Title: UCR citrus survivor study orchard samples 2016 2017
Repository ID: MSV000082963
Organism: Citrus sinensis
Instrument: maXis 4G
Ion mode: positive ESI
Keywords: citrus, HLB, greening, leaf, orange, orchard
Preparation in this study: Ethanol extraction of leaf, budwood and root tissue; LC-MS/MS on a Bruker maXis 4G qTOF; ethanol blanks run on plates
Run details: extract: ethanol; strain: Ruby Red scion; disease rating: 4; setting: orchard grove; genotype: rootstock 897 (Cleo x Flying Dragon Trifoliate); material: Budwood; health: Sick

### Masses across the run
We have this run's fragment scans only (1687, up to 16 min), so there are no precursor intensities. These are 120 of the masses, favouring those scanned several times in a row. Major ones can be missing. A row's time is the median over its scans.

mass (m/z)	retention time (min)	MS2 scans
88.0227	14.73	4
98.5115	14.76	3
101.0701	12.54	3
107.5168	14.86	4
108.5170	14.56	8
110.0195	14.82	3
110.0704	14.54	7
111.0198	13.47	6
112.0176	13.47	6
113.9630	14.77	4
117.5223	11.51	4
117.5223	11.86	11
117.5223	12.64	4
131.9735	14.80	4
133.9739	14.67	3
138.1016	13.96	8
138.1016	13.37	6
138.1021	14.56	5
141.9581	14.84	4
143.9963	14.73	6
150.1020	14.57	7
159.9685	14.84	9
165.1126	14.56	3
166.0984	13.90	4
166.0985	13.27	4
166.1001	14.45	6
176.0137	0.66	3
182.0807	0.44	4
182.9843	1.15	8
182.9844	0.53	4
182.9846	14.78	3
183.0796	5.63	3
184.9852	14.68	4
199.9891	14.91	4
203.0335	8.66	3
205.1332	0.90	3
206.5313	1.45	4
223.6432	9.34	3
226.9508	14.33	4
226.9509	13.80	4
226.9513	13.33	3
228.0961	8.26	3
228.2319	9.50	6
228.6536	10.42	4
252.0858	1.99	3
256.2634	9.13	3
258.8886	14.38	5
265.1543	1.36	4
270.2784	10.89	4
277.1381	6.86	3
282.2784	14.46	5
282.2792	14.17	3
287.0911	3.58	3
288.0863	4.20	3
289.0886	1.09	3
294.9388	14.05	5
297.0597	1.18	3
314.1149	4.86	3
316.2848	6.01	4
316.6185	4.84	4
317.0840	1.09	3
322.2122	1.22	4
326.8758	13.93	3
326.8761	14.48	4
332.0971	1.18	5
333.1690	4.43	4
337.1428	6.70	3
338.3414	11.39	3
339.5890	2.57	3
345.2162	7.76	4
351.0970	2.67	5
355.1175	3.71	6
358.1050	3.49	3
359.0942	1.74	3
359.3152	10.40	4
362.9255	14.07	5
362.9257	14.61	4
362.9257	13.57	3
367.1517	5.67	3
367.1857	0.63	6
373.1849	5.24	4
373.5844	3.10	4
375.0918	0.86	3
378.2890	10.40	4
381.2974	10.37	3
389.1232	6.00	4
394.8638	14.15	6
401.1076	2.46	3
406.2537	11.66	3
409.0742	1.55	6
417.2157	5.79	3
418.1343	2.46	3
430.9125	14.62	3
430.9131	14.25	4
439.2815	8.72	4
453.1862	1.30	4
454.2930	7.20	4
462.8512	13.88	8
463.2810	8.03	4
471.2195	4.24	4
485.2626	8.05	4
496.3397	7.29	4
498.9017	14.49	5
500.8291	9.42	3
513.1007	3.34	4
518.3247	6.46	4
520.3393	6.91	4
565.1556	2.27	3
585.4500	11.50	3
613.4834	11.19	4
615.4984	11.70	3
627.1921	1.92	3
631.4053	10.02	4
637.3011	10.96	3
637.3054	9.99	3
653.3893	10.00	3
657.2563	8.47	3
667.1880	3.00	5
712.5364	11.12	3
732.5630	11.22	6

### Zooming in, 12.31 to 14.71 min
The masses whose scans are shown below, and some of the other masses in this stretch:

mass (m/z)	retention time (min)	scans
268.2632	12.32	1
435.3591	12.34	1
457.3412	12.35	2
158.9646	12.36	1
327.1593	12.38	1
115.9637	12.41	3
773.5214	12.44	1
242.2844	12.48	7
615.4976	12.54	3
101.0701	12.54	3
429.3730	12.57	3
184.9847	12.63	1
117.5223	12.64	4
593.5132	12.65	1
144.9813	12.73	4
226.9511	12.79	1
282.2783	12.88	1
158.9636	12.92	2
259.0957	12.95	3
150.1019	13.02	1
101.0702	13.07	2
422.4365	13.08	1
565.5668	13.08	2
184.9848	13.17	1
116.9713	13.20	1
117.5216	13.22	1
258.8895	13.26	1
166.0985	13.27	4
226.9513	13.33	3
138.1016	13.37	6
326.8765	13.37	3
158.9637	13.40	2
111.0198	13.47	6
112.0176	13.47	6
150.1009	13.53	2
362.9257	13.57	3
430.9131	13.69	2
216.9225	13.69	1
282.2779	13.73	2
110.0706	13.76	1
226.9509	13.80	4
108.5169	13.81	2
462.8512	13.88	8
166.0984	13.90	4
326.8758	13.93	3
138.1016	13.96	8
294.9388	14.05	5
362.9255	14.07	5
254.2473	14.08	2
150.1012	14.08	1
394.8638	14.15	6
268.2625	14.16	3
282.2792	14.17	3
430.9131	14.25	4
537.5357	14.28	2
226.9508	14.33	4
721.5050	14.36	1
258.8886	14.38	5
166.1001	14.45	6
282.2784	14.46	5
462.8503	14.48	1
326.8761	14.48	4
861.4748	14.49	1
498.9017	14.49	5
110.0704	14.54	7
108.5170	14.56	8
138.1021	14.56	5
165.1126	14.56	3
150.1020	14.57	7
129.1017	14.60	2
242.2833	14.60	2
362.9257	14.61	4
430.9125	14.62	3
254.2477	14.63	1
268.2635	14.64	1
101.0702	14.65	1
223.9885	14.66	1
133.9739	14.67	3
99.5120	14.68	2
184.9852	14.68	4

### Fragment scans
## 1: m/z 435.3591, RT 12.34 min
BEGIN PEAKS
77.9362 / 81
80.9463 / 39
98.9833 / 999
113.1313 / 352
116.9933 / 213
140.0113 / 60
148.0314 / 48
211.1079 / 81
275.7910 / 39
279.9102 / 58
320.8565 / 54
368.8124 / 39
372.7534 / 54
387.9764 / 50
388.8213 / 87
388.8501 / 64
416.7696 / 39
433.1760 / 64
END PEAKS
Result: Tentatively Tris(2-ethylhexyl)phosphate, CCCCC(CC)COP(=O)(OCC(CC)CCCC)OCC(CC)CCCC (C24H51O4P, [M+H]+). Likely class: Organic phosphoric acids and derivatives.
Annotated peaks: 211.1079: C8H20O4P+; 113.1313: C8H17+; 98.9833: H4O4P+
Ranked candidates for C24H51O4P [M+H]+: Tris(2-ethylhexyl)phosphate, CCCCC(CC)COP(=O)(OCC(CC)CCCC)OCC(CC)CCCC, p=57%; other, p=43%

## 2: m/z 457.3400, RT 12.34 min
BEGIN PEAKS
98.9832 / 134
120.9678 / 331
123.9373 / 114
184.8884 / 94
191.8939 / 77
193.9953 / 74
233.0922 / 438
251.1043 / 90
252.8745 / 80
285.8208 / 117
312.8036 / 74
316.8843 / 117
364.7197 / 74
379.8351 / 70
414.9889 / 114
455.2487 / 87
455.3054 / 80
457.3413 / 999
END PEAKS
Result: Elutes with scan 1, and the two masses fit one molecule, C24H51O4P, as [M+H]+ there and [M+Na]+ here. That would make the ion C24H51NaO4P+.

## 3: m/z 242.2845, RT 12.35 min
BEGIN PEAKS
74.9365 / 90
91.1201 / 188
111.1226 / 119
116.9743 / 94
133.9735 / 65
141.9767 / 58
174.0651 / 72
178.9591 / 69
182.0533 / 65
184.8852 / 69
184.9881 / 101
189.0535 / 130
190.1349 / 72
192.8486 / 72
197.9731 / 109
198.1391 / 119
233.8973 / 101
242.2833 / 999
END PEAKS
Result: Tentative composition C16H36N+.

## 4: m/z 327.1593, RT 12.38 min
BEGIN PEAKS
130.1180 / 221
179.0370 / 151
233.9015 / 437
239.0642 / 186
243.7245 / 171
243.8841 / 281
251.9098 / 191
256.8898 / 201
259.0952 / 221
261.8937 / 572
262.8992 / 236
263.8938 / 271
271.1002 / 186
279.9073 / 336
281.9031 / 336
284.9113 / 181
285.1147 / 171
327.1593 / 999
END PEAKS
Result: Composition C20H23O4+; not identified further. This scan alone may not settle the call. Much of the strong signal is not assigned to this ion.

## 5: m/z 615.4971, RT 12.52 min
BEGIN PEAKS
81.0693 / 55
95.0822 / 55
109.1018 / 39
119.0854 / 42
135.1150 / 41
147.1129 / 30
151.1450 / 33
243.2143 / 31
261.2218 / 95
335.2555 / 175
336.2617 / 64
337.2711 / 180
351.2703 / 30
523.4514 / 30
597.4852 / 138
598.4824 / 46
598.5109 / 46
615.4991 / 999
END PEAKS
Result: Tentative composition C39H67O5+.
Annotated peaks: 615.4991: C39H67O5+ precursor; 597.4852: C39H65O4+ (loss of H2O); 523.4514: C36H59O2+ (loss of C3H8O3); 337.2711: C21H37O3+; 335.2555: C21H35O3+; 261.2218: C18H29O+; 135.1150: C10H15+; 119.0854: C9H11+; 109.1018: C8H13+; 81.0693: C6H9+

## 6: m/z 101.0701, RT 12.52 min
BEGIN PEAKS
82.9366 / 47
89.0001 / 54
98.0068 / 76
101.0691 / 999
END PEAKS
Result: Tentative composition C4H9N2O+. This scan alone may not settle the call.

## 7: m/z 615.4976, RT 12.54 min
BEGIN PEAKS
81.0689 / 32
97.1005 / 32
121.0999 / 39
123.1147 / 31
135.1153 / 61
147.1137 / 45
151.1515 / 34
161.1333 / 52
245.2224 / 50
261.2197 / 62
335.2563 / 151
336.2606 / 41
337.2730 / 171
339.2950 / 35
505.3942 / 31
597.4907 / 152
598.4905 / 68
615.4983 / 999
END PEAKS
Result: Tentative composition C39H67O5+.
Annotated peaks: 615.4983: C39H67O5+ precursor; 597.4907: C39H65O4+ (loss of H2O); 337.2730: C21H37O3+; 335.2563: C21H35O3+; 261.2197: C18H29O+; 161.1333: C12H17+; 135.1153: C10H15+; 121.0999: C9H13+; 97.1005: C7H13+; 81.0689: C6H9+

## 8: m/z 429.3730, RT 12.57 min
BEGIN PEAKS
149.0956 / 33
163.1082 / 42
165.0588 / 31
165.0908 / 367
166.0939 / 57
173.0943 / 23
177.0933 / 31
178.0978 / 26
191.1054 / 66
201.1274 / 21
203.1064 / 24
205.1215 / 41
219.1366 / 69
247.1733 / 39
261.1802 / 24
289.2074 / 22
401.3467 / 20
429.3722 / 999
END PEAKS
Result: Composition C29H49O2+; not identified further.
Annotated peaks: 429.3722: C29H49O2+ precursor; 219.1366: C14H19O2+; 205.1215: C13H17O2+; 203.1064: C13H15O2+; 201.1274: C14H17O+; 191.1054: C12H15O2+; 173.0943: C12H13O+; 165.0908: C10H13O2+; 149.0956: C10H13O+

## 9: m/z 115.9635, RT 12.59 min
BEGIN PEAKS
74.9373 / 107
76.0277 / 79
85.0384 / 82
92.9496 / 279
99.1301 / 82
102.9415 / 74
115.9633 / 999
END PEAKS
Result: Reads as inorganic or metal-containing ion. This scan alone may not settle the call.

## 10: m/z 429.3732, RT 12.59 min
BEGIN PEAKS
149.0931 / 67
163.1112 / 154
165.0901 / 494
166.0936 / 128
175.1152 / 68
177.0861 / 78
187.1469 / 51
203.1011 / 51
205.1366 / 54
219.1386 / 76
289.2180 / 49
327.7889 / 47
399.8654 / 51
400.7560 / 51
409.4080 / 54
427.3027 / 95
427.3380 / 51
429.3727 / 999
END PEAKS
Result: Composition C29H49O2+; not identified further.
Annotated peaks: 429.3727: C29H49O2+ precursor; 219.1386: C14H19O2+; 187.1469: C14H19+; 165.0901: C10H13O2+; 163.1112: C11H15O+

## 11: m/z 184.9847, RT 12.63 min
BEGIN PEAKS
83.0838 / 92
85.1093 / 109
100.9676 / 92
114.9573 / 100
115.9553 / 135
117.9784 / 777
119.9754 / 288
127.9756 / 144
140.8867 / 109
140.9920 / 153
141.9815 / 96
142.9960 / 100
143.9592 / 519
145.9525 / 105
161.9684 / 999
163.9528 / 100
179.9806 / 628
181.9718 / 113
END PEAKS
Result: Reads as inorganic or metal-containing ion.

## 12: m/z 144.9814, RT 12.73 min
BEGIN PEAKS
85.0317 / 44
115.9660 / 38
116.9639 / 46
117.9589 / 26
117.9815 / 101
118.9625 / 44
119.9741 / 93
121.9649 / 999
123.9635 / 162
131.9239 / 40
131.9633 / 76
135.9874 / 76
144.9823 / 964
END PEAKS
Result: Reads as inorganic or metal-containing ion.

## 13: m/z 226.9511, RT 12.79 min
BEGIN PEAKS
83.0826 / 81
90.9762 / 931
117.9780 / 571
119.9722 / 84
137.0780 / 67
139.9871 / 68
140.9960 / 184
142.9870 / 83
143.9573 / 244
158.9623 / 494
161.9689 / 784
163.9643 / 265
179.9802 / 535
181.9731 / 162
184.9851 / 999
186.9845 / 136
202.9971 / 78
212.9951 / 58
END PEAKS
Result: Reads as salt cluster ion.

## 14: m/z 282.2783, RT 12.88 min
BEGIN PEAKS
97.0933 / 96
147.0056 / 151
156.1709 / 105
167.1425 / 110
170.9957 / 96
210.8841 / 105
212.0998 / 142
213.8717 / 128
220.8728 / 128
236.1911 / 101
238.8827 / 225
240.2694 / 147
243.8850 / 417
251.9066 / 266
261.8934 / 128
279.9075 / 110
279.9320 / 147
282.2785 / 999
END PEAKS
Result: Tentative composition C18H36NO+. Much of the strong signal is not assigned to this ion.

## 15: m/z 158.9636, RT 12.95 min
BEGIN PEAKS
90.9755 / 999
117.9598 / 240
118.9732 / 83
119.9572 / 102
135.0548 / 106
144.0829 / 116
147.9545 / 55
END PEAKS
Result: Reads as salt cluster ion.

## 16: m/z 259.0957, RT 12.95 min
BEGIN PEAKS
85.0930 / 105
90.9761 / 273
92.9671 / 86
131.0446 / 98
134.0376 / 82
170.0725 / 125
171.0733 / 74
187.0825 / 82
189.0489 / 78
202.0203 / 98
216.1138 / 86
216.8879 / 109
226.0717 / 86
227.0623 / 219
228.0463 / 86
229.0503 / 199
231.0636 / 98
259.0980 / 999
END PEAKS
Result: Composition C15H15O4+; not identified further. This scan alone may not settle the call.

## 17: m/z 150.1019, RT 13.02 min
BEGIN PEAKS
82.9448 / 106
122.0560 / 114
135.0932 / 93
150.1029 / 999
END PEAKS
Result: Tentative composition C8H12N3+.

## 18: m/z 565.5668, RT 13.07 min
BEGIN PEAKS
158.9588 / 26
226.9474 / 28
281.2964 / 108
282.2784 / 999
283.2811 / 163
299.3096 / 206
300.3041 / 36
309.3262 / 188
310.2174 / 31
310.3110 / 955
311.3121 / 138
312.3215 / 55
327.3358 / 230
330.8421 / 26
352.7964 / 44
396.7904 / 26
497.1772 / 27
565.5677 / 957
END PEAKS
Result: [M+H]+ of C36H72N2O2; probably N-[2-(hexadecanoylamino)ethyl]octadecanamide, CCCCCCCCCCCCCCCCCC(=O)NCCNC(=O)CCCCCCCCCCCCCCC or a near isomer.
Annotated peaks: 565.5677: C36H73N2O2+ precursor; 327.3358: C20H43N2O+; 310.3110: C20H40NO+; 309.3262: C20H41N2+; 282.2784: C18H36NO+; 281.2964: C18H37N2+

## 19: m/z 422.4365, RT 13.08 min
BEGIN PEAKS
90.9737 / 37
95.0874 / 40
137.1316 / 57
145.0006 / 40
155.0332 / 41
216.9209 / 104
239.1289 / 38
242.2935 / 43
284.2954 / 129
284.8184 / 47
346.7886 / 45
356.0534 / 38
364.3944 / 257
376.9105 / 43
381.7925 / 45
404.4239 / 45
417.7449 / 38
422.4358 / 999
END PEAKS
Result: Tentative composition C28H56NO+.

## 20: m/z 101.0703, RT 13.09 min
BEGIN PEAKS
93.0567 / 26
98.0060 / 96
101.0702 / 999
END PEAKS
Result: Tentative composition C4H9N2O+. This scan alone may not settle the call.

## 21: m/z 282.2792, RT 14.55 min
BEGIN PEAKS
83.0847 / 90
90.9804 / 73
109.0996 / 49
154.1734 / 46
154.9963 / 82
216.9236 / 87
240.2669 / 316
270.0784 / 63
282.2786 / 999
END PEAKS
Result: Likely formula C18H35NO ([M+H]+, ion C18H36NO+).
Annotated peaks: 282.2786: C18H36NO+ precursor; 240.2669: C16H34N+ (loss of C2H2O); 109.0996: C8H13+; 83.0847: C6H11+

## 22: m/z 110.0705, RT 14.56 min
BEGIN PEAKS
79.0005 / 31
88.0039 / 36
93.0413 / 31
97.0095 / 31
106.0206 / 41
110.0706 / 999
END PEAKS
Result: Tentative composition C5H8N3+.

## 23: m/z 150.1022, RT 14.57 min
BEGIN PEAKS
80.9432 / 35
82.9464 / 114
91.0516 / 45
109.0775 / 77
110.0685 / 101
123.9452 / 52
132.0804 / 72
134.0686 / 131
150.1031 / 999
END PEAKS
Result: Tentative composition C8H12N3+.

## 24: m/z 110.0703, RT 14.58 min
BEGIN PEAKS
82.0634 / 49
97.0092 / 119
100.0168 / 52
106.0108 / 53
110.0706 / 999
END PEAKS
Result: Tentative composition C5H8N3+. This scan alone may not settle the call.

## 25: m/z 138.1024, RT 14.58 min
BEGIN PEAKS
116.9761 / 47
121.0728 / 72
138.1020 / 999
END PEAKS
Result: Composition C7H12N3+; not identified further. This scan alone may not settle the call.

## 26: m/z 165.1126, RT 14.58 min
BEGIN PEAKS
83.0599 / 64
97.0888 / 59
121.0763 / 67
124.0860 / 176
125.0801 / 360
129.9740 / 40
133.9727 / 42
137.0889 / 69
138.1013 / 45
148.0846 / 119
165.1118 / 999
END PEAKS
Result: Tentative composition C8H13N4+.

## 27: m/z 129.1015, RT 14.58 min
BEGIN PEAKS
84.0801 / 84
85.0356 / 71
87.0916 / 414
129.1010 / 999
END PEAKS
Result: Likely formula C6H12N2O ([M+H]+, ion C6H13N2O+).
Annotated peaks: 129.1010: C6H13N2O+ precursor; 87.0916: C4H11N2+ (loss of C2H2O); 84.0801: C5H10N+ (loss of CH3NO)

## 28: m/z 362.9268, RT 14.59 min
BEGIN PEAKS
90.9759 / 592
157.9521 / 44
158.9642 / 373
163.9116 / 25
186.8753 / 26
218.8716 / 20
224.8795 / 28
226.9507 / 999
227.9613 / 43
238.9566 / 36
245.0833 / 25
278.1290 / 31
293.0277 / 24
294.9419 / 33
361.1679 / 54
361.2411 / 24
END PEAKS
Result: Reads as salt cluster ion.

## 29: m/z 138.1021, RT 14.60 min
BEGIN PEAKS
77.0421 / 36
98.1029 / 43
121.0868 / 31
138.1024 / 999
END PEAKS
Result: Tentative composition C7H12N3+.

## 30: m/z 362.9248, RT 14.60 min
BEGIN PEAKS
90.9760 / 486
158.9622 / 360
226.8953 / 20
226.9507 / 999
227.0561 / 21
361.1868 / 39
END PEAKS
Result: Reads as salt cluster ion.

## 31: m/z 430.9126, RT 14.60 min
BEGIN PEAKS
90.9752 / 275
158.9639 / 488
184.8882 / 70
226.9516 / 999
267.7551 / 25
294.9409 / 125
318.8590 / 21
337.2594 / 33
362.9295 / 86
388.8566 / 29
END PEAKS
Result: Reads as salt cluster ion.

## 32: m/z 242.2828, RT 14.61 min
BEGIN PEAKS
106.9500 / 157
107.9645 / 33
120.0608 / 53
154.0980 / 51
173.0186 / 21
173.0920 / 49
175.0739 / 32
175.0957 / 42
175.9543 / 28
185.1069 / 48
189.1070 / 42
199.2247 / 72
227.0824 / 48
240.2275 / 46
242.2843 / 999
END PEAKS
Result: Composition C16H36N+; not identified further. This scan alone may not settle the call.

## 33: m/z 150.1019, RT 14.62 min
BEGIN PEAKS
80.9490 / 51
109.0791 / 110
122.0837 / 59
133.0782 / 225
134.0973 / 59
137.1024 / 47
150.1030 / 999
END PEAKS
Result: Tentative composition C8H12N3+. This scan alone may not settle the call.

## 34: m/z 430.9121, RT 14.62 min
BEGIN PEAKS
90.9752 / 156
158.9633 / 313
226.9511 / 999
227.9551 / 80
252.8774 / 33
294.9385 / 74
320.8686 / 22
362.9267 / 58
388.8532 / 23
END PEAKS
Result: Reads as salt cluster ion.

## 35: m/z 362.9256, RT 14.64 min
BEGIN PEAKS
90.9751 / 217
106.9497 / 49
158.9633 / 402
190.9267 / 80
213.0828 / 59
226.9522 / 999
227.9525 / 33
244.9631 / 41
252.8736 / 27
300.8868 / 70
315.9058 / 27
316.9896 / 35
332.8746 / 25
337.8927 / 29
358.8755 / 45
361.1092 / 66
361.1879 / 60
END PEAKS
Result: Reads as salt cluster ion.

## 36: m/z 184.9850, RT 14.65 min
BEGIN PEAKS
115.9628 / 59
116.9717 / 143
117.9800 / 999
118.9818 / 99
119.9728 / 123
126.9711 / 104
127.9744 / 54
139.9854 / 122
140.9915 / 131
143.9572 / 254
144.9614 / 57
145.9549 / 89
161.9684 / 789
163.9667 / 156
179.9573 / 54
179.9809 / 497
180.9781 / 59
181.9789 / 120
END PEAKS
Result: Reads as inorganic or metal-containing ion.

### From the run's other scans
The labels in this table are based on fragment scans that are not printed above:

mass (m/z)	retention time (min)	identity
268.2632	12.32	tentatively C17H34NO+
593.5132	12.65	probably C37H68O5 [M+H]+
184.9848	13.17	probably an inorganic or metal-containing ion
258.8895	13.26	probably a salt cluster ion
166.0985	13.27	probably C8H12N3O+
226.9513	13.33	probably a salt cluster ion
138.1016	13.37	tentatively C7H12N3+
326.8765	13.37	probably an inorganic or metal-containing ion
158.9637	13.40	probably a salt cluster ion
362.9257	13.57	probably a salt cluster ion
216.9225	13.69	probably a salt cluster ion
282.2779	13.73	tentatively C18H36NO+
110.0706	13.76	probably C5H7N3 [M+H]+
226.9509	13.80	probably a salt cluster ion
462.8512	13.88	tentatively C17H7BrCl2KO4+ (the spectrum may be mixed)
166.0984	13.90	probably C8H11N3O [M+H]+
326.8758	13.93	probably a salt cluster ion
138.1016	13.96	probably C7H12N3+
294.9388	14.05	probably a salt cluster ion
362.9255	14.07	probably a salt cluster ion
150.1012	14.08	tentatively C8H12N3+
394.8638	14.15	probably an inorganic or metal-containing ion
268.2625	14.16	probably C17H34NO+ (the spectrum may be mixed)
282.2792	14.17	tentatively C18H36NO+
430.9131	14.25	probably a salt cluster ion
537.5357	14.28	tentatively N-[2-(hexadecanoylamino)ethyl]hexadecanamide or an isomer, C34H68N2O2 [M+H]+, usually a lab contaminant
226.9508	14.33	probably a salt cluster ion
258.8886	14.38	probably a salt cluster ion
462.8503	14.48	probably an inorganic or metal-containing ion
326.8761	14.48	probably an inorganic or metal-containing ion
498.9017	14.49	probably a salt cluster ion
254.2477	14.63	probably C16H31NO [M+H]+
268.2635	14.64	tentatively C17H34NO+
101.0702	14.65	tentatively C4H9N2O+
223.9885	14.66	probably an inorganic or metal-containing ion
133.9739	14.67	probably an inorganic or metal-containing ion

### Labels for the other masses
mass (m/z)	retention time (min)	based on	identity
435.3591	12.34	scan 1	tentatively Tris(2-ethylhexyl)phosphate, C24H51O4P [M+H]+, usually a lab contaminant
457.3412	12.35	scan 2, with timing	probably [M+Na]+ of the molecule that gives 435.3591 (tentatively Tris(2-ethylhexyl)phosphate), usually a lab contaminant
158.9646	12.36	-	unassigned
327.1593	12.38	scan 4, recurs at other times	probably C20H23O4+ (the spectrum may be mixed) (perhaps background, or a peak's tail)
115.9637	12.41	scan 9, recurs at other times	probably an inorganic or metal-containing ion (perhaps background, or a peak's tail)
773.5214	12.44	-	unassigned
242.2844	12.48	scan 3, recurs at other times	tentatively C16H36N+ (perhaps background, or a peak's tail)
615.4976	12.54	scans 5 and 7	tentatively C39H67O5+
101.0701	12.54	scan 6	tentatively C4H9N2O+
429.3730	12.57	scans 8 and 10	C29H49O2+
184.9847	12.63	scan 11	probably an inorganic or metal-containing ion
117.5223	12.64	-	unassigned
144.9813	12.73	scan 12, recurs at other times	probably an inorganic or metal-containing ion (perhaps background, or a peak's tail)
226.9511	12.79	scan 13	probably a salt cluster ion
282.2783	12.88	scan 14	tentatively C18H36NO+ (the spectrum may be mixed)
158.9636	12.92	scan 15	probably a salt cluster ion
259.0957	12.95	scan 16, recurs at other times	probably C15H15O4+ (perhaps background, or a peak's tail)
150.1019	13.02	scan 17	tentatively C8H12N3+
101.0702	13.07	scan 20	tentatively C4H9N2O+
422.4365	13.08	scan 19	tentatively C28H56NO+
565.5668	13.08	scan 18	likely N-[2-(hexadecanoylamino)ethyl]octadecanamide or an isomer, C36H72N2O2 [M+H]+, usually a lab contaminant
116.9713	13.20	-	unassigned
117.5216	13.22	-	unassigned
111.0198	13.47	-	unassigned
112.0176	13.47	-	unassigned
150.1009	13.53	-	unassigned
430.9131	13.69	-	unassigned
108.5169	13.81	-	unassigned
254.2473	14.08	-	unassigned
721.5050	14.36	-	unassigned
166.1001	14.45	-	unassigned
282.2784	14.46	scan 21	probably C18H35NO [M+H]+
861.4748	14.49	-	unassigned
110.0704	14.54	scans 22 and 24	tentatively C5H8N3+
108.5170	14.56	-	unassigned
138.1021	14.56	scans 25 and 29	probably C7H12N3+
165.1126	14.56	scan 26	tentatively C8H13N4+
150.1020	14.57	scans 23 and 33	tentatively C8H12N3+
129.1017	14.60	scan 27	probably C6H12N2O [M+H]+
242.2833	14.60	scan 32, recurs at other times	probably C16H36N+ (perhaps background, or a peak's tail)
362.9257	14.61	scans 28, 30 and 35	probably a salt cluster ion
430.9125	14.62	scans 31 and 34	probably a salt cluster ion
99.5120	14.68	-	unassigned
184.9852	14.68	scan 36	probably an inorganic or metal-containing ion

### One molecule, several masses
- At 12.34 min, 2 masses probably come from one molecule, tentatively Tris(2-ethylhexyl)phosphate (C24H51O4P), usually a lab contaminant: 435.3591 [M+H]+ and 457.3412 [M+Na]+.